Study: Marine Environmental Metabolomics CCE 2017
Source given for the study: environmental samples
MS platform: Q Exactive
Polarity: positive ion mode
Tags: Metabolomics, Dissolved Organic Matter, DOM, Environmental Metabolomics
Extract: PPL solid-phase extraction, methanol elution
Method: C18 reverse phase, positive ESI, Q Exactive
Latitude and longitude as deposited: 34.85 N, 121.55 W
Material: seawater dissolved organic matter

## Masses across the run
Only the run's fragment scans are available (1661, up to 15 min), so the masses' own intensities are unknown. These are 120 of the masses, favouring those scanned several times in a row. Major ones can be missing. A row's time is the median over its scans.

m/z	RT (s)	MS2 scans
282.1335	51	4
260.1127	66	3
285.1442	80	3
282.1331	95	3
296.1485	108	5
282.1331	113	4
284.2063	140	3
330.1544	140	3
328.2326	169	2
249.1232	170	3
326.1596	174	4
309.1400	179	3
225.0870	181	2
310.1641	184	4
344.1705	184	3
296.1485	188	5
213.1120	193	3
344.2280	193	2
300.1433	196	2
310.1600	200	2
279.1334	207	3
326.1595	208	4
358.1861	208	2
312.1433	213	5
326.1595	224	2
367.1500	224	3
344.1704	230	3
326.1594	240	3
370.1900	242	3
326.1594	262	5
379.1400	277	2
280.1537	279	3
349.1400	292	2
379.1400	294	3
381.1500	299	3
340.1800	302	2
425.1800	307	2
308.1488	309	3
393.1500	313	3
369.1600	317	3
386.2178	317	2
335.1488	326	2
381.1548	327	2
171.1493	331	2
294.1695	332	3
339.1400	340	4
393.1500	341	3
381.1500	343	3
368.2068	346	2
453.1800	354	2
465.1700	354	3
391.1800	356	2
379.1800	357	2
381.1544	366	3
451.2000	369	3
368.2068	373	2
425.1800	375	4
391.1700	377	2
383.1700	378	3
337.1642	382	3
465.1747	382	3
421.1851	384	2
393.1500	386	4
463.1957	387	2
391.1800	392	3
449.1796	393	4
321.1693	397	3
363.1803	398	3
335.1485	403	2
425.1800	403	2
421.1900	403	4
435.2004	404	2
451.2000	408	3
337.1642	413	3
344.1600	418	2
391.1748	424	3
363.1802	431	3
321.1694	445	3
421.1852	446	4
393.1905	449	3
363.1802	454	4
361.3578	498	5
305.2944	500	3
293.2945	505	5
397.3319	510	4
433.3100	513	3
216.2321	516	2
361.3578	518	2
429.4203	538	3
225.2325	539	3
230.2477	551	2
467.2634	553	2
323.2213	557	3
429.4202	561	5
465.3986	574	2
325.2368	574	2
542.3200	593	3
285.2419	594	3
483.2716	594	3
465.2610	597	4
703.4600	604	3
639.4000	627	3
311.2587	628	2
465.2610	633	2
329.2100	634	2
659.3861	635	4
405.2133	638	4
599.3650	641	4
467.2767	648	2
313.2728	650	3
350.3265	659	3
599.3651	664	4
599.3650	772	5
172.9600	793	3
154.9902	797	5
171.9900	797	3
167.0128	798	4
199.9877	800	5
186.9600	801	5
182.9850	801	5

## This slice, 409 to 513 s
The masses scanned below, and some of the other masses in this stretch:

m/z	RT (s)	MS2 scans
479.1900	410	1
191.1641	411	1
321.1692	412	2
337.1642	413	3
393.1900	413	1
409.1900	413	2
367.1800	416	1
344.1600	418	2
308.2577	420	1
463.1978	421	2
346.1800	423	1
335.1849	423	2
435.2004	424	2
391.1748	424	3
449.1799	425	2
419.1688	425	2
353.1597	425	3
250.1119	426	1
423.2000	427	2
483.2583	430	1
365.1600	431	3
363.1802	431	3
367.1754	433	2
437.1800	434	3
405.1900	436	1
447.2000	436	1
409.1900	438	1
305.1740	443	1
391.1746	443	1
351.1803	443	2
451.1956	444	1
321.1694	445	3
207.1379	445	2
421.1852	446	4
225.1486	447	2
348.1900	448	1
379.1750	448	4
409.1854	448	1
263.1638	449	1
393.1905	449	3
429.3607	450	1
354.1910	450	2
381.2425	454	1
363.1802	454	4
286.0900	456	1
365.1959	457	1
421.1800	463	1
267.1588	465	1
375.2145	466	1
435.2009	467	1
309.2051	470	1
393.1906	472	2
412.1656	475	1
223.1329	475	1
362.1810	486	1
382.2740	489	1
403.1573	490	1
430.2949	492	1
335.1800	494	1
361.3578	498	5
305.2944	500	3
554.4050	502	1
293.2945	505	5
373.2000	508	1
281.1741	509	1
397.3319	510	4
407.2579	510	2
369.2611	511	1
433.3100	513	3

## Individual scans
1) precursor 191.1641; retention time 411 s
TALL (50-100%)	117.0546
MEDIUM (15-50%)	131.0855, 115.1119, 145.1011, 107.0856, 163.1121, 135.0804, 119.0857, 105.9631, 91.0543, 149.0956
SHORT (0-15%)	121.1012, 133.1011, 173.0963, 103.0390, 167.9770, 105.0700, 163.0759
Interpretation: Best ion formula, uncertain: C10H23O3+. Much of the strong signal is not assigned to this ion.

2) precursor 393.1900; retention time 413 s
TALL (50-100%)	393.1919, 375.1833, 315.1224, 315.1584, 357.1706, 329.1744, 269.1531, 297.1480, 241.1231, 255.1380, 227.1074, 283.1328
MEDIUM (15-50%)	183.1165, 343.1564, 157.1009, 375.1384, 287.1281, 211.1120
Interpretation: Best ion formula, uncertain: C21H29O7+.
Peaks:
- 393.1919 = C21H29O7+ precursor
- 357.1706 = C21H25O5+ loss of 2 H2O
- 329.1744 = C20H25O4+ loss of CH2O2 + H2O
- 315.1584 = C19H23O4+ loss of C2H6O3
- 315.1224 = C18H19O5+
- 297.1480 = C19H21O3+
- 287.1281 = C17H19O4+
- 283.1328 = C18H19O3+
- 269.1531 = C18H21O2+
- 255.1380 = C17H19O2+
- 241.1231 = C16H17O2+
- 227.1074 = C15H15O2+
- 211.1120 = C15H15O+
- 183.1165 = C14H15+
Candidates for C21H28O7 [M+H]+, with the chance of each:
- COC1=C(C)C2CC(=O)OC3C(O)C4C(C)CC(O)C(=O)C4(C)C(C1=O)C23C: 0.10
- Nothospondin, COC1=C(C)C2CC(=O)OC3CC4C(C)C(O)C(O)C(=O)C4(C)C(C1=O)C32C: 0.08
- none of these: 0.82

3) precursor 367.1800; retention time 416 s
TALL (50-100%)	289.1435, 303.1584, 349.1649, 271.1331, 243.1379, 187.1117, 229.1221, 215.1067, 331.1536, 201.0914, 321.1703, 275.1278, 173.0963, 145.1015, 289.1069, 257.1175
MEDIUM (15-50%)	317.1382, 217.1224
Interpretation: Probably not a sample metabolite as such: calcium adduct ion, CaC18H31O5+.

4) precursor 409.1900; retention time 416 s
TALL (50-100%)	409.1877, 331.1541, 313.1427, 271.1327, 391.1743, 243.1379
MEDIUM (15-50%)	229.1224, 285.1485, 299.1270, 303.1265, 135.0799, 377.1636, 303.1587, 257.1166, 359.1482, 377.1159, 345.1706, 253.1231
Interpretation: Probably not a sample metabolite as such: calcium adduct ion, CaC17H36NO5Cl+.

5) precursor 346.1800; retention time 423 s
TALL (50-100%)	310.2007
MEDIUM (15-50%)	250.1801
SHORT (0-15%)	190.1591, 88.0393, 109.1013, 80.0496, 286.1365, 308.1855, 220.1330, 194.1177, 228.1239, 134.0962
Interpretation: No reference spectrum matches. No formula scored well. Low-mass fragments fit 109.1013 C8H13+, 88.0393 C3H6NO2+, 80.0496 C5H6N+.

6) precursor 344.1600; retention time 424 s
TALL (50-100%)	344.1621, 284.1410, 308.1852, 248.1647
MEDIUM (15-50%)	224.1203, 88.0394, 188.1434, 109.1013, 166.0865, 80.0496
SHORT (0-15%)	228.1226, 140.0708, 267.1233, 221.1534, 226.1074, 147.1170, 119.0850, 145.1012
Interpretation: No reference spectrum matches. No formula scored well. Low-mass fragments fit 166.0865 C9H12NO2+, 147.1170 C11H15+, 140.0708 C7H10NO2+, 119.0850 C9H11+, 109.1013 C8H13+, 88.0394 C3H6NO2+, 80.0496 C5H6N+.

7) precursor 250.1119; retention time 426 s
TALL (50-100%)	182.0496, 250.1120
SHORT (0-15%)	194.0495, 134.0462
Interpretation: [M+H]+ of C11H15N5S; best candidate, uncertain: N-(3-methylbut-2-enyl)-2-methylsulfanyl-7H-purin-6-amine, CSc1nc(NCC=C(C)C)c2[nH]cnc2n1.
Peaks:
- 250.1120 = C11H16N5S+ precursor
- 194.0495 = C7H8N5S+ loss of C4H8
- 182.0496 = C6H8N5S+ loss of C5H8
- 134.0462 = C5H4N5+
Candidates for C11H15N5S [M+H]+, with the chance of each:
- N-(3-methylbut-2-enyl)-2-methylsulfanyl-7H-purin-6-amine, CSc1nc(NCC=C(C)C)c2[nH]cnc2n1: 0.61
- none of these: 0.39

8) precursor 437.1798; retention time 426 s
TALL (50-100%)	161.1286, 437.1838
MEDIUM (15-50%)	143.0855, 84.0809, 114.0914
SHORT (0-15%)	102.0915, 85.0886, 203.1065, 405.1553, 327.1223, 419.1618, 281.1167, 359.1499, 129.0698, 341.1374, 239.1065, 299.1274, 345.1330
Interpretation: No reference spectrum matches. No formula scored well. Low-mass fragments fit 161.1286 C7H17N2O2+, 143.0855 C11H11+, 129.0698 C10H9+, 114.0914 C6H12NO+, 102.0915 C5H12NO+, 84.0809 C5H10N+. Possible markers: 84.0809 (lysine or pipecolate immonium).

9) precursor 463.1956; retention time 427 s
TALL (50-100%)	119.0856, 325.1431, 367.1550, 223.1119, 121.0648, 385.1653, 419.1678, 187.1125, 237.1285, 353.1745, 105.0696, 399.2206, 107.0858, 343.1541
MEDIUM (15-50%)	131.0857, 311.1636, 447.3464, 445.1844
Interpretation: Likely formula C24H30O9 ([M+H]+, ion C24H31O9+).
Peaks:
- 445.1844 = C24H29O8+ loss of H2O
- 385.1653 = C22H25O6+ loss of C2H6O3
- 367.1550 = C22H23O5+
- 353.1745 = C22H25O4+
- 343.1541 = C20H23O5+
- 325.1431 = C20H21O4+
- 311.1636 = C20H23O3+
- 223.1119 = C16H15O+
- 187.1125 = C13H15O+
- 131.0857 = C10H11+
- 121.0648 = C8H9O+
- 119.0856 = C9H11+
- 107.0858 = C8H11+
- 105.0696 = C8H9+
Candidates for C24H30O9 [M+H]+, with the chance of each:
- Retrocalamin, COC(=O)CC(O)C1(C)CC(=O)C(O)C2(C)C1CCC1(C)C(c3ccoc3)OC(=O)C3OC312: 0.06
- CC(=O)OC12COC1CC(C)C1(C)C(=O)C(O)C3=C(C)C(=O)CC4(OC(=O)OC4C21)C3(C)C: 0.06
- none of these: 0.88

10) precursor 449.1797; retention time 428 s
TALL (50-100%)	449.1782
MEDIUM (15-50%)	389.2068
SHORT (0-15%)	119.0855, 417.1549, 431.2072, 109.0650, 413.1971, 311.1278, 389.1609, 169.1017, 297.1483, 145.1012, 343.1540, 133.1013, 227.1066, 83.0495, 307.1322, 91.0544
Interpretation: The ion is C23H29O9+. This scan alone may not settle the call.
Peaks:
- 449.1782 = C23H29O9+ precursor
- 417.1549 = C22H25O8+ loss of CH4O
- 389.1609 = C21H25O7+ loss of C2H4O2
- 343.1540 = C20H23O5+
- 311.1278 = C19H19O4+
- 307.1322 = C20H19O3+
- 297.1483 = C19H21O3+
- 227.1066 = C15H15O2+
- 169.1017 = C13H13+
- 133.1013 = C10H13+
- 119.0855 = C9H11+
- 109.0650 = C7H9O+
- 91.0544 = C7H7+
- 83.0495 = C5H7O+

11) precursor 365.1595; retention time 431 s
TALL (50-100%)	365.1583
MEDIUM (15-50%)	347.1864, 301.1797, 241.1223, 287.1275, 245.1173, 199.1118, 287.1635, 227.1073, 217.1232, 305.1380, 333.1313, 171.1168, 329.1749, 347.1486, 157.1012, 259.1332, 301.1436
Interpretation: Likely formula C19H24O7 ([M+H]+, ion C19H25O7+).
Peaks:
- 365.1583 = C19H25O7+ precursor
- 347.1486 = C19H23O6+ loss of H2O
- 305.1380 = C17H21O5+ loss of C2H4O2
- 301.1436 = C18H21O4+ loss of CH2O2 + H2O
- 287.1635 = C18H23O3+ loss of CH2O4
- 287.1275 = C17H19O4+ loss of C2H6O3
- 259.1332 = C16H19O3+
- 245.1173 = C15H17O3+
- 241.1223 = C16H17O2+
- 227.1073 = C15H15O2+
- 217.1232 = C14H17O2+
- 199.1118 = C14H15O+
- 171.1168 = C13H15+

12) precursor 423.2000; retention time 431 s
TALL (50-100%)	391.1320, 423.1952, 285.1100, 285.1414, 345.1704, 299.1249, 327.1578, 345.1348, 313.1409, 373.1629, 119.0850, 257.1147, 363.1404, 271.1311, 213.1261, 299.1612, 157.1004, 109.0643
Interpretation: Best ion formula, uncertain: C22H31O8+. Another ion of the same compound would help confirm this.

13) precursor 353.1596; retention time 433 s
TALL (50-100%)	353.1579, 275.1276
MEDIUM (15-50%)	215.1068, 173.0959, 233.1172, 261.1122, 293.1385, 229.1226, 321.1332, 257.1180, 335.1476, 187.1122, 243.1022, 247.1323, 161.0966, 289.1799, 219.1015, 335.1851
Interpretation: Likely formula C18H24O7 ([M+H]+, ion C18H25O7+).
Peaks:
- 353.1579 = C18H25O7+ precursor
- 321.1332 = C17H21O6+ loss of CH4O
- 293.1385 = C16H21O5+ loss of C2H4O2
- 275.1276 = C16H19O4+ loss of C2H6O3
- 261.1122 = C15H17O4+ loss of C3H8O3
- 257.1180 = C16H17O3+
- 247.1323 = C15H19O3+
- 243.1022 = C15H15O3+
- 233.1172 = C14H17O3+
- 229.1226 = C15H17O2+
- 219.1015 = C13H15O3+
- 215.1068 = C14H15O2+
- 187.1122 = C13H15O+
- 173.0959 = C12H13O+
- 161.0966 = C11H13O+

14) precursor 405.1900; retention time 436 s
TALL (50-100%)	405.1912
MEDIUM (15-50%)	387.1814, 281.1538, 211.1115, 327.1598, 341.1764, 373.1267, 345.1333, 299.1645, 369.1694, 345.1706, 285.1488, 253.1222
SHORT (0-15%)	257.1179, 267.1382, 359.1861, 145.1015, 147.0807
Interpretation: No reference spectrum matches. No formula scored well. Neutral losses: 2 H2O to 369.1694.

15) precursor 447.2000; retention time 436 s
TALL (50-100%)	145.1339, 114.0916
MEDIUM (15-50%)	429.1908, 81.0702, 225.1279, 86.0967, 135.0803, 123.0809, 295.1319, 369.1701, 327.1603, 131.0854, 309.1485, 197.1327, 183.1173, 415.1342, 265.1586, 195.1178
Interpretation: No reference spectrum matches. Formula candidates: C23H28N4NaO4+, score 0.16. Neutral losses: H2O to 429.1908. Low-mass fragments fit 145.1339 C7H17N2O+, 135.0803 C9H11O+, 131.0854 C10H11+, 123.0809 C8H11O+, 114.0916 C6H12NO+, 86.0967 C5H12N+, 81.0702 C6H9+. Possible markers: 86.0967 (leucine or isoleucine immonium).

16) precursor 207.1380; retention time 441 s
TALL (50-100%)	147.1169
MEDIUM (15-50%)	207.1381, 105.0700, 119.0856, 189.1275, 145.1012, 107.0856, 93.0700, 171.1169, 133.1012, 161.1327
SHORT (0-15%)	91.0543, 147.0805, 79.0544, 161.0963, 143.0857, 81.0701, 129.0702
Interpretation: The ion is C13H19O2+.
Peaks:
- 207.1381 = C13H19O2+ precursor
- 189.1275 = C13H17O+ loss of H2O
- 171.1169 = C13H15+ loss of 2 H2O
- 161.1327 = C12H17+ loss of CH2O2
- 161.0963 = C11H13O+ loss of C2H6O
- 147.1169 = C11H15+ loss of C2H4O2
- 147.0805 = C10H11O+ loss of C3H8O
- 143.0857 = C11H11+
- 133.1012 = C10H13+ loss of C3H6O2
- 129.0702 = C10H9+
- 119.0856 = C9H11+ loss of C4H8O2
- 107.0856 = C8H11+
- 105.0700 = C8H9+
- 93.0700 = C7H9+
- 91.0543 = C7H7+
- 81.0701 = C6H9+
- 79.0544 = C6H7+

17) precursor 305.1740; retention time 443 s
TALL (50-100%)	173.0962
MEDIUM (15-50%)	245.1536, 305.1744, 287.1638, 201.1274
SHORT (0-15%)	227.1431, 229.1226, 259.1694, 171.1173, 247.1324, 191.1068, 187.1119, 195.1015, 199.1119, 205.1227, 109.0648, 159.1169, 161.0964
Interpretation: The ion is C18H25O4+.
Peaks:
- 305.1744 = C18H25O4+ precursor
- 287.1638 = C18H23O3+ loss of H2O
- 259.1694 = C17H23O2+ loss of CH2O2
- 247.1324 = C15H19O3+ loss of C3H6O
- 245.1536 = C16H21O2+ loss of C2H4O2
- 229.1226 = C15H17O2+ loss of C3H8O2
- 227.1431 = C16H19O+ loss of C2H6O3
- 205.1227 = C13H17O2+
- 201.1274 = C14H17O+
- 199.1119 = C14H15O+
- 195.1015 = C11H15O3+
- 191.1068 = C12H15O2+
- 187.1119 = C13H15O+
- 173.0962 = C12H13O+
- 171.1173 = C13H15+
- 161.0964 = C11H13O+
- 159.1169 = C12H15+
- 109.0648 = C7H9O+

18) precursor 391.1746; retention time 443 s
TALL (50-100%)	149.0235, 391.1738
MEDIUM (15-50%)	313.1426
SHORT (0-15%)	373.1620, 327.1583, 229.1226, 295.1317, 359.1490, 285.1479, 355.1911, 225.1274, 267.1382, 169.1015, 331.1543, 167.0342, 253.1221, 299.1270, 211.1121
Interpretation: Likely formula C21H26O7 ([M+H]+, ion C21H27O7+).
Peaks:
- 391.1738 = C21H27O7+ precursor
- 359.1490 = C20H23O6+ loss of CH4O
- 331.1543 = C19H23O5+ loss of C2H4O2
- 327.1583 = C20H23O4+ loss of CH2O2 + H2O
- 313.1426 = C19H21O4+ loss of C2H6O3
- 299.1270 = C18H19O4+ loss of C3H8O3
- 285.1479 = C18H21O3+
- 267.1382 = C18H19O2+
- 253.1221 = C17H17O2+
- 229.1226 = C15H17O2+
- 225.1274 = C16H17O+
- 211.1121 = C15H15O+
- 169.1015 = C13H13+
- 167.0342 = C8H7O4+
- 149.0235 = C8H5O3+
Candidates for C21H26O7 [M+H]+, with the chance of each:
- Salvinorin B, COC(=O)C1CC(O)C(=O)C2C1(C)CCC1C(=O)OC(c3ccoc3)CC12C: 0.49
- C=C1CC23CC1(O)CCC2C12C=COC(O1)C(C)(C(=O)OC)C2C3C(=O)OC: 0.05
- C=C1CC23CC1(O)CCC2C12CCCC(C(=O)OC)(C(=O)O1)C2C3C(=O)OC: 0.05
- C=CC1(C)CCC2C(C)(C(=O)OC)CC=C3C=C(OC)OC(=O)C1C32OC=O: 0.04
- none of these: 0.37

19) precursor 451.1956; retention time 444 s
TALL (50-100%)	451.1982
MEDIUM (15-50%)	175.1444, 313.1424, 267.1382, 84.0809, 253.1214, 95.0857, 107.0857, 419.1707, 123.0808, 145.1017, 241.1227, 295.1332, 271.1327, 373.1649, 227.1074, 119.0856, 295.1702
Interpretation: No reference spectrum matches. No formula scored well. Neutral losses: CH4O to 419.1707, C6H12O6 to 271.1327. Low-mass fragments fit 123.0808 C8H11O+, 119.0856 C9H11+, 107.0857 C8H11+, 95.0857 C7H11+, 84.0809 C5H10N+. Possible markers: 84.0809 (lysine or pipecolate immonium).

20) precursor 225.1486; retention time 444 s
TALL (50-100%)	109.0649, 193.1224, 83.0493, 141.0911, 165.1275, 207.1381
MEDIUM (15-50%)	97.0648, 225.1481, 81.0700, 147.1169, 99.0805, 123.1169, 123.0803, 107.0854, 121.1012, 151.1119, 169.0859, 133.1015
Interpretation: Likely formula C13H20O3 ([M+H]+, ion C13H21O3+).
Peaks:
- 225.1481 = C13H21O3+ precursor
- 207.1381 = C13H19O2+ loss of H2O
- 193.1224 = C12H17O2+ loss of CH4O
- 169.0859 = C9H13O3+ loss of C4H8
- 165.1275 = C11H17O+ loss of C2H4O2
- 151.1119 = C10H15O+ loss of C3H6O2
- 147.1169 = C11H15+ loss of C2H6O3
- 141.0911 = C8H13O2+ loss of C5H8O
- 133.1015 = C10H13+ loss of C3H8O3
- 123.1169 = C9H15+
- 123.0803 = C8H11O+
- 121.1012 = C9H13+
- 109.0649 = C7H9O+
- 107.0854 = C8H11+
- 99.0805 = C6H11O+
- 97.0648 = C6H9O+
- 83.0493 = C5H7O+
- 81.0700 = C6H9+

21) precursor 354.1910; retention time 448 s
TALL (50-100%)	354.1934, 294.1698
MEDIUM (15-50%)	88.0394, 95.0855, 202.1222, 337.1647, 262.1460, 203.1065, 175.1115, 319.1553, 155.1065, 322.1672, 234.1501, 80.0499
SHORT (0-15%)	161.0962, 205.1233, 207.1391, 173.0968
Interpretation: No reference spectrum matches. Formula candidates: C18H28NO6+, score 0.69. Assuming C18H28NO6+: fragment formulas: 337.1647 C18H25O6+, 294.1698 C16H24NO4+, 205.1233 C13H17O2+, 203.1065 C13H15O2+, 202.1222 C13H16NO+, 175.1115 C12H15O+, 173.0968 C12H13O+, 161.0962 C11H13O+, 155.1065 C9H15O2+, 95.0855 C7H11+. Neutral losses: NH3 to 337.1647, C2H4O2 to 294.1698.

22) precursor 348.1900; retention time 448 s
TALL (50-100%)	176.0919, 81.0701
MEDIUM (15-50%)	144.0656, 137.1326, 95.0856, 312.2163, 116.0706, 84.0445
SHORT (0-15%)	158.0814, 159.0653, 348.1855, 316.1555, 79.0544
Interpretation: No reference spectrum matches. No formula scored well. Low-mass fragments fit 159.0653 C7H11O4+, 158.0814 C7H12NO3+, 144.0656 C6H10NO3+, 137.1326 C10H17+, 116.0706 C5H10NO2+, 95.0856 C7H11+, 84.0445 C4H6NO+, 81.0701 C6H9+. Possible markers: 84.0445 (glutamate or glutamine fragment).

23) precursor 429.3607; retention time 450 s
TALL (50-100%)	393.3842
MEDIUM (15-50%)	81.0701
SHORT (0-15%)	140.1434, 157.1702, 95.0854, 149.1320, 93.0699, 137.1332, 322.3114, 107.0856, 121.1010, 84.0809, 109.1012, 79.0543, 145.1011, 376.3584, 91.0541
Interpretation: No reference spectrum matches. No formula scored well. Neutral losses: HCl to 393.3842. Low-mass fragments fit 157.1702 C9H21N2+, 149.1320 C11H17+, 140.1434 C9H18N+, 95.0854 C7H11+, 93.0699 C7H9+, 81.0701 C6H9+.

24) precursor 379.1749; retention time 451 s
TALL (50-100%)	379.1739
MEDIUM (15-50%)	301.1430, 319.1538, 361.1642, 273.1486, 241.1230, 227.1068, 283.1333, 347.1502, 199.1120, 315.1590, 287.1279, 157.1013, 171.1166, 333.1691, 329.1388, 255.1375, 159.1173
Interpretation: Likely formula C20H26O7 ([M+H]+, ion C20H27O7+).
Peaks:
- 379.1739 = C20H27O7+ precursor
- 361.1642 = C20H25O6+ loss of H2O
- 347.1502 = C19H23O6+ loss of CH4O
- 333.1691 = C19H25O5+ loss of CH2O2
- 329.1388 = C19H21O5+
- 319.1538 = C18H23O5+ loss of C2H4O2
- 315.1590 = C19H23O4+ loss of CH2O2 + H2O
- 301.1430 = C18H21O4+ loss of C2H6O3
- 287.1279 = C17H19O4+ loss of C3H8O3
- 283.1333 = C18H19O3+
- 273.1486 = C17H21O3+
- 255.1375 = C17H19O2+
- 241.1230 = C16H17O2+
- 227.1068 = C15H15O2+
- 199.1120 = C14H15O+
- 171.1166 = C13H15+
- 159.1173 = C12H15+

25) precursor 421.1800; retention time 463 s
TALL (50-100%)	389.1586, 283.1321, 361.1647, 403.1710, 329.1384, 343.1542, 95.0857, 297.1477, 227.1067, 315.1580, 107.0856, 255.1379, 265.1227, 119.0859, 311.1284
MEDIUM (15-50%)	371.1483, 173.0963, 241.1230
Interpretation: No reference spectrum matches. No formula scored well. Low-mass fragments fit 119.0859 C9H11+, 107.0856 C8H11+, 95.0857 C7H11+.

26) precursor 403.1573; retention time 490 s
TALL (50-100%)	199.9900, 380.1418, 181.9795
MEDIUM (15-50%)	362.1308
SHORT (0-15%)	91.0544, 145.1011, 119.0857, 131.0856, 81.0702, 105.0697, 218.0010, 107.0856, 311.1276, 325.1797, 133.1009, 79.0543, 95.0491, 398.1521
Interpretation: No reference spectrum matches. No formula scored well. Low-mass fragments fit 133.1009 C10H13+, 131.0856 C10H11+, 119.0857 C9H11+, 107.0856 C8H11+, 105.0697 C8H9+, 95.0491 C6H7O+, 91.0544 C7H7+, 81.0702 C6H9+, 79.0543 C6H7+.

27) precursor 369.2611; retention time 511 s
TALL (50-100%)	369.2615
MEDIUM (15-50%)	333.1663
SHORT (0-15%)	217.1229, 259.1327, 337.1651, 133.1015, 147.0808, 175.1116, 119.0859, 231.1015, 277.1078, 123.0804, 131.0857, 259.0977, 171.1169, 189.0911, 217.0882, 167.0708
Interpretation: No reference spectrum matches. No formula scored well. Low-mass fragments fit 171.1169 C13H15+, 167.0708 C9H11O3+, 133.1015 C10H13+, 131.0857 C10H11+, 123.0804 C8H11O+, 119.0859 C9H11+.

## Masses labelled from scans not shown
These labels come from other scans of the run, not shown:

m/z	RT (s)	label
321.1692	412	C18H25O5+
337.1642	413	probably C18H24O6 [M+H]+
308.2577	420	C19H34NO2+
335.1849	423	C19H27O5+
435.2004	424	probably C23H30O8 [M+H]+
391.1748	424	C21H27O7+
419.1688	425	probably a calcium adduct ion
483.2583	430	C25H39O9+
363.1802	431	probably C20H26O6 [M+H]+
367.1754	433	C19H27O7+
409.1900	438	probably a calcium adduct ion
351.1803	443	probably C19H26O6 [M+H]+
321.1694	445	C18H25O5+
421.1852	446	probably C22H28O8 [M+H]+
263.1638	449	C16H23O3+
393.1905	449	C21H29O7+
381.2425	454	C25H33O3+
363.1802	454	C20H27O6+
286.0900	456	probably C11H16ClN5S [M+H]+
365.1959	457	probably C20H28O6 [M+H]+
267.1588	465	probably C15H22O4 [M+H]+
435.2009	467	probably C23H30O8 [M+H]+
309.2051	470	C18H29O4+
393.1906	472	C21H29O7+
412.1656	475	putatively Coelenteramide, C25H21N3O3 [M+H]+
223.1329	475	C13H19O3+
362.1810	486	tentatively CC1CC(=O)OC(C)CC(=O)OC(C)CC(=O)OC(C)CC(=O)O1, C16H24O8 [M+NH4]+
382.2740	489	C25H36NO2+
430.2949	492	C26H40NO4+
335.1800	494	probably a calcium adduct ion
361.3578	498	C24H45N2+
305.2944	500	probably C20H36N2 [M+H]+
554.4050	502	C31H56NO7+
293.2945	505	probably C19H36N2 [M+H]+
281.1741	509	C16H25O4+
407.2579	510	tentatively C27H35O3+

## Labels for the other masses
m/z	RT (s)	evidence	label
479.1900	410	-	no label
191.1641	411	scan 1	tentatively C10H23O3+ (the spectrum may be mixed)
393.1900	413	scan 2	tentatively C21H29O7+
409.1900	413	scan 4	probably a calcium adduct ion
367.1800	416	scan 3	probably a calcium adduct ion
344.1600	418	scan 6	no label
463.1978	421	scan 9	probably C24H30O9 [M+H]+
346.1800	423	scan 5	no label
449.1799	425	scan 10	probably C23H29O9+
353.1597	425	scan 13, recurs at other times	probably C18H24O7 [M+H]+ (perhaps background, or a peak's tail)
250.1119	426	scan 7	tentatively N-(3-methylbut-2-enyl)-2-methylsulfanyl-7H-purin-6-amine, C11H15N5S [M+H]+
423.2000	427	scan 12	tentatively C22H31O8+
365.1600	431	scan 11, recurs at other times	probably C19H24O7 [M+H]+ (perhaps background, or a peak's tail)
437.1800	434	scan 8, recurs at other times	no label (perhaps background, or a peak's tail)
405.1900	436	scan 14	no label
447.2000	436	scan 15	no label
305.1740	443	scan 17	C18H25O4+
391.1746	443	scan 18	probably C21H26O7 [M+H]+
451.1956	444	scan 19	no label
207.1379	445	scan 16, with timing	probably [M+H-H2O]+ of the molecule that gives 225.1486 (C13H20O3)
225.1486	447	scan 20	probably C13H20O3 [M+H]+
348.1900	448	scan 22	no label
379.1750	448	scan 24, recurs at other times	probably C20H26O7 [M+H]+ (perhaps background, or a peak's tail)
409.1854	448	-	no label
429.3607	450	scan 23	no label
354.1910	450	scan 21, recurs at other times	no label (perhaps background, or a peak's tail)
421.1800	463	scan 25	no label
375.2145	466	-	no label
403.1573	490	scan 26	no label
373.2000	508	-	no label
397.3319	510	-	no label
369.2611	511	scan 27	no label
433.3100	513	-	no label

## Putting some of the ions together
- At 447 s, 2 masses probably come from one molecule, C13H20O3: 225.1486 [M+H]+ and 207.1379 [M+H-H2O]+.